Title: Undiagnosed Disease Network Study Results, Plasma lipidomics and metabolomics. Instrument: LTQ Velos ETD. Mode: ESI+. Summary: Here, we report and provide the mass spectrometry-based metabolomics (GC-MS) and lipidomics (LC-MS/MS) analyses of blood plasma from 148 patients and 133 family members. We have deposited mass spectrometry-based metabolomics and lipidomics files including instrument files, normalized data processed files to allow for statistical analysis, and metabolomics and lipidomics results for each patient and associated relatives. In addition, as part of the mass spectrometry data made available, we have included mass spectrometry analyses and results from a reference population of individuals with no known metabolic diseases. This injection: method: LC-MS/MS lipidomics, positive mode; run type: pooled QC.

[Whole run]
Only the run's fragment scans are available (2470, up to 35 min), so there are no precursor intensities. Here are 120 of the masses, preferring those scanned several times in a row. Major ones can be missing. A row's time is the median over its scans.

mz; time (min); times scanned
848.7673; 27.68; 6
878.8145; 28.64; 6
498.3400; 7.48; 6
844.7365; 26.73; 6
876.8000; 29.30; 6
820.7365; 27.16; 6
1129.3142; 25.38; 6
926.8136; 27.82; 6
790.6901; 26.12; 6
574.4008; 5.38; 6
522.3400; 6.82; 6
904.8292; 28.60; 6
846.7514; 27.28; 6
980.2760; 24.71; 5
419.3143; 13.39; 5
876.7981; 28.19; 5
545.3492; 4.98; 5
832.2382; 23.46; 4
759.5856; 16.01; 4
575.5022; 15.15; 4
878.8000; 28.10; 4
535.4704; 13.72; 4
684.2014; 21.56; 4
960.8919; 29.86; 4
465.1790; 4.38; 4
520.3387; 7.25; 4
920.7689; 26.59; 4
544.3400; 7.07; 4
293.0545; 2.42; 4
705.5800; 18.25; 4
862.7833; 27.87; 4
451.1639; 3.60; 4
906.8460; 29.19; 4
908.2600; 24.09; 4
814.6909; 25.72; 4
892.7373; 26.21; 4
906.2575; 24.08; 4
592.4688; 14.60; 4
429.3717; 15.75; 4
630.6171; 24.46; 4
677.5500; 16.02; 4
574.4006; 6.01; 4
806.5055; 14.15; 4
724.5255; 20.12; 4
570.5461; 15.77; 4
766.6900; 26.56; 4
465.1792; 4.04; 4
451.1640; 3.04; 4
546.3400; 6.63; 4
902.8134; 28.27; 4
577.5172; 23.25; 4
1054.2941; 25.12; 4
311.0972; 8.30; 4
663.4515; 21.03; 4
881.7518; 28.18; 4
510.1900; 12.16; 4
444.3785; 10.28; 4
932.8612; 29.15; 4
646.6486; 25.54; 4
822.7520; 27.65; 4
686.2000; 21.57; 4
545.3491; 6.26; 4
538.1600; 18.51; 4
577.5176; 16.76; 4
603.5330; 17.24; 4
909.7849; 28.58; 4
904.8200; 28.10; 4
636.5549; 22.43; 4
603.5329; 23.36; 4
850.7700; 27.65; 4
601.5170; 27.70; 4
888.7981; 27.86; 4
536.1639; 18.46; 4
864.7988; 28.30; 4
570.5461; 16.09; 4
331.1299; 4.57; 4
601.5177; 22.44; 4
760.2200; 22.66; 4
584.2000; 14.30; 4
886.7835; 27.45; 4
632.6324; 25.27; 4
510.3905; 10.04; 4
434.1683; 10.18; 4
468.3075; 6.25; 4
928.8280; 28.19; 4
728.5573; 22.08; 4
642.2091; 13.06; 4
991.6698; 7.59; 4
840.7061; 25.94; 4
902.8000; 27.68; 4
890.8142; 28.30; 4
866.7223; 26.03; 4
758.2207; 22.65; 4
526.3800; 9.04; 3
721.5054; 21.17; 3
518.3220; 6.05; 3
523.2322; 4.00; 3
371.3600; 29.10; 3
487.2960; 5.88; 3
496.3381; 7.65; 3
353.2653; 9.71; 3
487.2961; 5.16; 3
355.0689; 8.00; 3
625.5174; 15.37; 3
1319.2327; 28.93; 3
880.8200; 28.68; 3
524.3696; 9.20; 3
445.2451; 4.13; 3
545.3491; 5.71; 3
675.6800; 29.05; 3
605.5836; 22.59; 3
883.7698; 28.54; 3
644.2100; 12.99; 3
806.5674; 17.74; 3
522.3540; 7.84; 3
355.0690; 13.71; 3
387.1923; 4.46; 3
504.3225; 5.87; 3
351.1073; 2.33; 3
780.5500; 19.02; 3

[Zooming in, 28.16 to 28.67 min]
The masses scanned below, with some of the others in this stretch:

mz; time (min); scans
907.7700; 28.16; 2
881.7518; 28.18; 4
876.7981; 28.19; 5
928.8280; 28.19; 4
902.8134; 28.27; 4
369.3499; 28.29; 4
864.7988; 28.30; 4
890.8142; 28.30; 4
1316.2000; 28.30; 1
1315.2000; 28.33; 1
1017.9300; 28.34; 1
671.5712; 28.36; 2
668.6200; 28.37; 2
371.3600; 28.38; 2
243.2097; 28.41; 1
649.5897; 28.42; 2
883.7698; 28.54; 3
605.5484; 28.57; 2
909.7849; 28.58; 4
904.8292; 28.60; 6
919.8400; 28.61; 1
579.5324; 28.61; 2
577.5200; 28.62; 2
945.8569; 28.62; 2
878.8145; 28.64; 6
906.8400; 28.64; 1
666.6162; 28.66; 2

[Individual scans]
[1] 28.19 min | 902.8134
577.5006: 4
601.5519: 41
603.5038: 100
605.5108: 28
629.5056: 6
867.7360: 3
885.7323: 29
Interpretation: The ion is C57H108NO6+. A better scan would help confirm this.

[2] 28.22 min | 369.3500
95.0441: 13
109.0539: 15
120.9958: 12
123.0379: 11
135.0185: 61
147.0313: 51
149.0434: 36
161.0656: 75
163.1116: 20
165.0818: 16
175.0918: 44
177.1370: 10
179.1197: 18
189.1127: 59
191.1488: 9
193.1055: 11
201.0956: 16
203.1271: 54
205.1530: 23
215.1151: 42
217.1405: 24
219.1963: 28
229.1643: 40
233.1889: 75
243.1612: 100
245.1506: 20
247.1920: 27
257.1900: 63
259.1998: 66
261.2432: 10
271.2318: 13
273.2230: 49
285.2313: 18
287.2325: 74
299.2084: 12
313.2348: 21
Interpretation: Ion formula probably C27H45+. A better scan would help confirm this. Much of the strong signal is not assigned to this ion.

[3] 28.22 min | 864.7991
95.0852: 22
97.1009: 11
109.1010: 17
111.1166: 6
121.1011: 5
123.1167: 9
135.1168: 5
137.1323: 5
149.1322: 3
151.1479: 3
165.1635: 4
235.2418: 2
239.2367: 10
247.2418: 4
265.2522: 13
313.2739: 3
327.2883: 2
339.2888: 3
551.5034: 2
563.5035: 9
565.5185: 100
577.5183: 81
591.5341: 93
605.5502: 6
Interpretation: triacylglycerol; TG 51:1; C54H102O6; [M+NH4]+. Sum composition; the individual chains are not resolved.
Fragment ions: 605.5502 = C39H73O4+; 591.5341 = C38H71O4+; 577.5183 = C37H69O4+; 565.5185 = C36H69O4+; 563.5035 = C36H67O4+; 265.2522 = C18H33O+; 247.2418 = C18H31+; 239.2367 = C16H31O+; 137.1323 = C10H17+; 135.1168 = C10H15+; 123.1167 = C9H15+; 121.1011 = C9H13+; 111.1166 = C8H15+; 109.1010 = C8H13+; 97.1009 = C7H13+; 95.0852 = C7H11+

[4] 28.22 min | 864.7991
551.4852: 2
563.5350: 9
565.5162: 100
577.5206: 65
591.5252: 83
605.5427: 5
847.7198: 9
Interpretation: Ion formula probably C54H106NO6+.
Fragment ions: 577.5206 = C37H69O4+; 565.5162 = C36H69O4+

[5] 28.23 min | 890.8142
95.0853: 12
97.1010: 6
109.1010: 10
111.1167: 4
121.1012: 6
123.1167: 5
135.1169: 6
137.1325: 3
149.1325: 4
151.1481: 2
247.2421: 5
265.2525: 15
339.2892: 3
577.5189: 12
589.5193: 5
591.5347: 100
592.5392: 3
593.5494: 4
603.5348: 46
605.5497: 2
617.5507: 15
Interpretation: triacylglycerol; TG 53:2; C56H104O6; [M+NH4]+.
Fragment ions: 617.5507 = C40H73O4+; 603.5348 = C39H71O4+; 593.5494 = C38H73O4+; 591.5347 = C38H71O4+; 589.5193 = C38H69O4+; 577.5189 = C37H69O4+; 265.2525 = C18H33O+; 247.2421 = C18H31+; 135.1169 = C10H15+; 123.1167 = C9H15+; 121.1012 = C9H13+; 109.1010 = C8H13+; 97.1010 = C7H13+; 95.0853 = C7H11+

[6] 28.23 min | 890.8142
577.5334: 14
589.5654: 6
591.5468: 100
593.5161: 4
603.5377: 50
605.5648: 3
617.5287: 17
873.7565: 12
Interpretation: Ion formula probably C56H108NO6+.

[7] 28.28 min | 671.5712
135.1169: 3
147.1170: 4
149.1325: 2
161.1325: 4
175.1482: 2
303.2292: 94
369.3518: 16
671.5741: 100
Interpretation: [M+Na]+ of CE 18:2, C45H76O2; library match, given at the level the spectrum supports.
Fragment ions: 671.5741 = C45H76NaO2+ (precursor); 369.3518 = C27H45+; 303.2292 = C18H32NaO2+; 161.1325 = C12H17+

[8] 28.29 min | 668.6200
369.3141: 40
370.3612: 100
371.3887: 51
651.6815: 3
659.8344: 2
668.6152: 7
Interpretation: Ion formula probably C41H82NO5+. A better scan would help confirm this. Much of the strong signal is not assigned to this ion.

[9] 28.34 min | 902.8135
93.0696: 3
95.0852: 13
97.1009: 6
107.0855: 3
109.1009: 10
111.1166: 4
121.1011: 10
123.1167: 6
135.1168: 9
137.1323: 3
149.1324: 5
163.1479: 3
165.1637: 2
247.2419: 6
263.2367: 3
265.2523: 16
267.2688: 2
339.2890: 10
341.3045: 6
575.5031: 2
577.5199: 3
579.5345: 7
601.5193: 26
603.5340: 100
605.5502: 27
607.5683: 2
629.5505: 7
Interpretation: triacylglycerol; TG 54:3; C57H104O6; [M+NH4]+.
Fragment ions: 629.5505 = C41H73O4+; 605.5502 = C39H73O4+; 603.5340 = C39H71O4+; 601.5193 = C39H69O4+; 579.5345 = C37H71O4+; 341.3045 = C21H41O3+; 339.2890 = C21H39O3+; 265.2523 = C18H33O+; 247.2419 = C18H31+; 149.1324 = C11H17+; 135.1168 = C10H15+; 123.1167 = C9H15+; 121.1011 = C9H13+; 109.1009 = C8H13+; 97.1009 = C7H13+; 95.0852 = C7H11+

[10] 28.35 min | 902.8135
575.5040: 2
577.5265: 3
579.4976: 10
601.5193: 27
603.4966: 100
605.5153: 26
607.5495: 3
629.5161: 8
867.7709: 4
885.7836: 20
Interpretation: Ion formula probably C57H108NO6+.
Fragment ions: 605.5153 = C38H69O5+; 603.4966 = C38H67O5+; 601.5193 = C39H69O4+; 579.4976 = C36H67O5+

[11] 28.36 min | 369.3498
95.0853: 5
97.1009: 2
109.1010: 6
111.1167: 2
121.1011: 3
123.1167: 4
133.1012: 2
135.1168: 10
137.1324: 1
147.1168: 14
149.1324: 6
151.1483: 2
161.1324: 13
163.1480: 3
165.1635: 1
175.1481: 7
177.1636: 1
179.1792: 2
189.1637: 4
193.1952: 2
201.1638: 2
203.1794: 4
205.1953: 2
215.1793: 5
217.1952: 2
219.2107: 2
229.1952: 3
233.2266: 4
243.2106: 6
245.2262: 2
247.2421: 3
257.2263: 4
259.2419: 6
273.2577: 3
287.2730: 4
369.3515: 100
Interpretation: The ion is C27H45+. Estimated probability 1.00.
Fragment ions: 369.3515 = C27H45+ (precursor); 287.2730 = C21H35+ loss of C6H10; 273.2577 = C20H33+ loss of C7H12; 259.2419 = C19H31+; 257.2263 = C19H29+; 247.2421 = C18H31+; 245.2262 = C18H29+; 243.2106 = C18H27+; 233.2266 = C17H29+; 229.1952 = C17H25+; 219.2107 = C16H27+; 217.1952 = C16H25+; 215.1793 = C16H23+; 205.1953 = C15H25+; 203.1794 = C15H23+; 201.1638 = C15H21+; 193.1952 = C14H25+; 189.1637 = C14H21+; 179.1792 = C13H23+; 177.1636 = C13H21+; 175.1481 = C13H19+; 165.1635 = C12H21+; 163.1480 = C12H19+; 161.1324 = C12H17+; 151.1483 = C11H19+; 149.1324 = C11H17+; 147.1168 = C11H15+; 137.1324 = C10H17+; 135.1168 = C10H15+; 133.1012 = C10H13+; 123.1167 = C9H15+; 121.1011 = C9H13+; 111.1167 = C8H15+; 109.1010 = C8H13+; 97.1009 = C7H13+; 95.0853 = C7H11+

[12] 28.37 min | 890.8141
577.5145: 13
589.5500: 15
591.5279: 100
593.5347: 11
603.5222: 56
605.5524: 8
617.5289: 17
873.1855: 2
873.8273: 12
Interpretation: The ion is C56H108NO6+.

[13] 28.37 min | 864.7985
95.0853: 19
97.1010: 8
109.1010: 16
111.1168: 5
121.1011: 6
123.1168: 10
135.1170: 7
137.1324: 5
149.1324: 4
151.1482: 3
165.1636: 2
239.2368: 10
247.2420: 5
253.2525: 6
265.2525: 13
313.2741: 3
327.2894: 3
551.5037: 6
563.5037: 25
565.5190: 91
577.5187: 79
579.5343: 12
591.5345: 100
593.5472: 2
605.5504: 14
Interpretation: Lipid: TG 51:1 (C54H102O6, [M+NH4]+).
Fragment ions: 605.5504 = C39H73O4+; 591.5345 = C38H71O4+; 579.5343 = C37H71O4+; 577.5187 = C37H69O4+; 565.5190 = C36H69O4+; 563.5037 = C36H67O4+; 551.5037 = C35H67O4+; 265.2525 = C18H33O+; 253.2525 = C17H33O+; 247.2420 = C18H31+; 239.2368 = C16H31O+; 137.1324 = C10H17+; 135.1170 = C10H15+; 123.1168 = C9H15+; 121.1011 = C9H13+; 111.1168 = C8H15+; 109.1010 = C8H13+; 97.1010 = C7H13+; 95.0853 = C7H11+

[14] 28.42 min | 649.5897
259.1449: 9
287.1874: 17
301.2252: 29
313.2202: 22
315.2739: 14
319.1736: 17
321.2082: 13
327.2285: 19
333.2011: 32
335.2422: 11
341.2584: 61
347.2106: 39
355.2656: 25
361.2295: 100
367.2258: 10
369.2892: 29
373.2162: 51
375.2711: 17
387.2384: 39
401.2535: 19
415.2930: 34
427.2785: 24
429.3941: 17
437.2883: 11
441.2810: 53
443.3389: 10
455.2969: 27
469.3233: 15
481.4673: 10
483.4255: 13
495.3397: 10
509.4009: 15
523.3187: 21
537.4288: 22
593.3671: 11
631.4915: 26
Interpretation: Appears at about the same time as scan 7, and the two masses fit one molecule, C45H76O2, as [M+Na]+ there and [M+H]+ here. That would make the ion C45H77O2+.

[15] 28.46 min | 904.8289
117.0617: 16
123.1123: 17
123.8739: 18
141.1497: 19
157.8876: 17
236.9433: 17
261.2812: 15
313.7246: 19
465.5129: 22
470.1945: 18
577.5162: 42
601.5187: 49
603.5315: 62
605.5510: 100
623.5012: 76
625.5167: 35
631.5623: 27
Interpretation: [M+NH4]+ of TG 54:2, C57H106O6 (rule-based lipid annotation).
Fragment ions: 605.5510 = C39H73O4+; 577.5162 = C37H69O4+

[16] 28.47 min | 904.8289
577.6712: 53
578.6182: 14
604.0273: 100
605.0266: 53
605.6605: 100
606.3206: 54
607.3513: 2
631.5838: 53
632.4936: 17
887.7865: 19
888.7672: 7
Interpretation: Ion formula probably C57H110NO6+.

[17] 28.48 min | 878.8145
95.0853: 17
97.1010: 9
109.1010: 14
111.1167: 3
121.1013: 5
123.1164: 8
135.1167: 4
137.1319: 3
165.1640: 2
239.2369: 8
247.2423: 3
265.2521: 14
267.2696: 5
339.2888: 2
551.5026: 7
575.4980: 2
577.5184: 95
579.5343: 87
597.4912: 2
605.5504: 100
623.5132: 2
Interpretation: Lipid: TG 52:1 (C55H104O6, [M+NH4]+).
Fragment ions: 605.5504 = C39H73O4+; 579.5343 = C37H71O4+; 577.5184 = C37H69O4+; 551.5026 = C35H67O4+; 265.2521 = C18H33O+; 239.2369 = C16H31O+; 135.1167 = C10H15+; 123.1164 = C9H15+; 121.1013 = C9H13+; 109.1010 = C8H13+; 97.1010 = C7H13+; 95.0853 = C7H11+

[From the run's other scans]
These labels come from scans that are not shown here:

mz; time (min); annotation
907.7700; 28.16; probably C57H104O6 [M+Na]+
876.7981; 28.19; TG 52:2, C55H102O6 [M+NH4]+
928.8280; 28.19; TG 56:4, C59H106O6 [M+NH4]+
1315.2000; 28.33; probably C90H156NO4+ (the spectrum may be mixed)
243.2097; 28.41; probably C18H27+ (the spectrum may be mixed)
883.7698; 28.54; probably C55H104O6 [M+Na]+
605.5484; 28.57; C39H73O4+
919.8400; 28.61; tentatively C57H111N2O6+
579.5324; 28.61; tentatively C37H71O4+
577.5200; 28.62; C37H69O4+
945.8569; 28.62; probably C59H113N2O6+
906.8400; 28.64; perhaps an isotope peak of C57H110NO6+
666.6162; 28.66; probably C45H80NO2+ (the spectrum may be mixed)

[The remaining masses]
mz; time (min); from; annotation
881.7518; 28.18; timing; probably [M+Na]+ of the molecule that gives 876.7981 (TG 52:2)
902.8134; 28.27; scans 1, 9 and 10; TG 54:3, C57H104O6 [M+NH4]+
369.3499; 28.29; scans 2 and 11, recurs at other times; tentatively C27H45+ (the spectrum may be mixed) (perhaps background, or a peak's tail)
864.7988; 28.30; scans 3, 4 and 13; TG 51:1, C54H102O6 [M+NH4]+
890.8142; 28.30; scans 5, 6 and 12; TG 53:2, C56H104O6 [M+NH4]+
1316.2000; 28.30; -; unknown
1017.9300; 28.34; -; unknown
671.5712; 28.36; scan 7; putatively CE 18:2, C45H76O2 [M+Na]+
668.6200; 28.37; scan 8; tentatively C41H82NO5+ (the spectrum may be mixed)
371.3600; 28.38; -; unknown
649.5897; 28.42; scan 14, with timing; probably [M+H]+ of the molecule that gives 671.5712 (putatively CE 18:2)
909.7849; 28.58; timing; probably [M+Na]+ of the molecule that gives 904.8292 (TG 54:2)
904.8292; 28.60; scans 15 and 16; TG 54:2, C57H106O6 [M+NH4]+
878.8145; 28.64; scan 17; TG 52:1, C55H104O6 [M+NH4]+

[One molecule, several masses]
- At 28.19 min, 2 masses probably come from one molecule, TG 52:2 (C55H102O6): 876.7981 [M+NH4]+ and 881.7518 [M+Na]+.
- At 28.36 min, 2 masses probably come from one molecule, putatively CE 18:2 (C45H76O2): 671.5712 [M+Na]+ and 649.5897 [M+H]+.
- At 28.60 min, 2 masses probably come from one molecule, TG 54:2 (C57H106O6): 904.8292 [M+NH4]+ and 909.7849 [M+Na]+.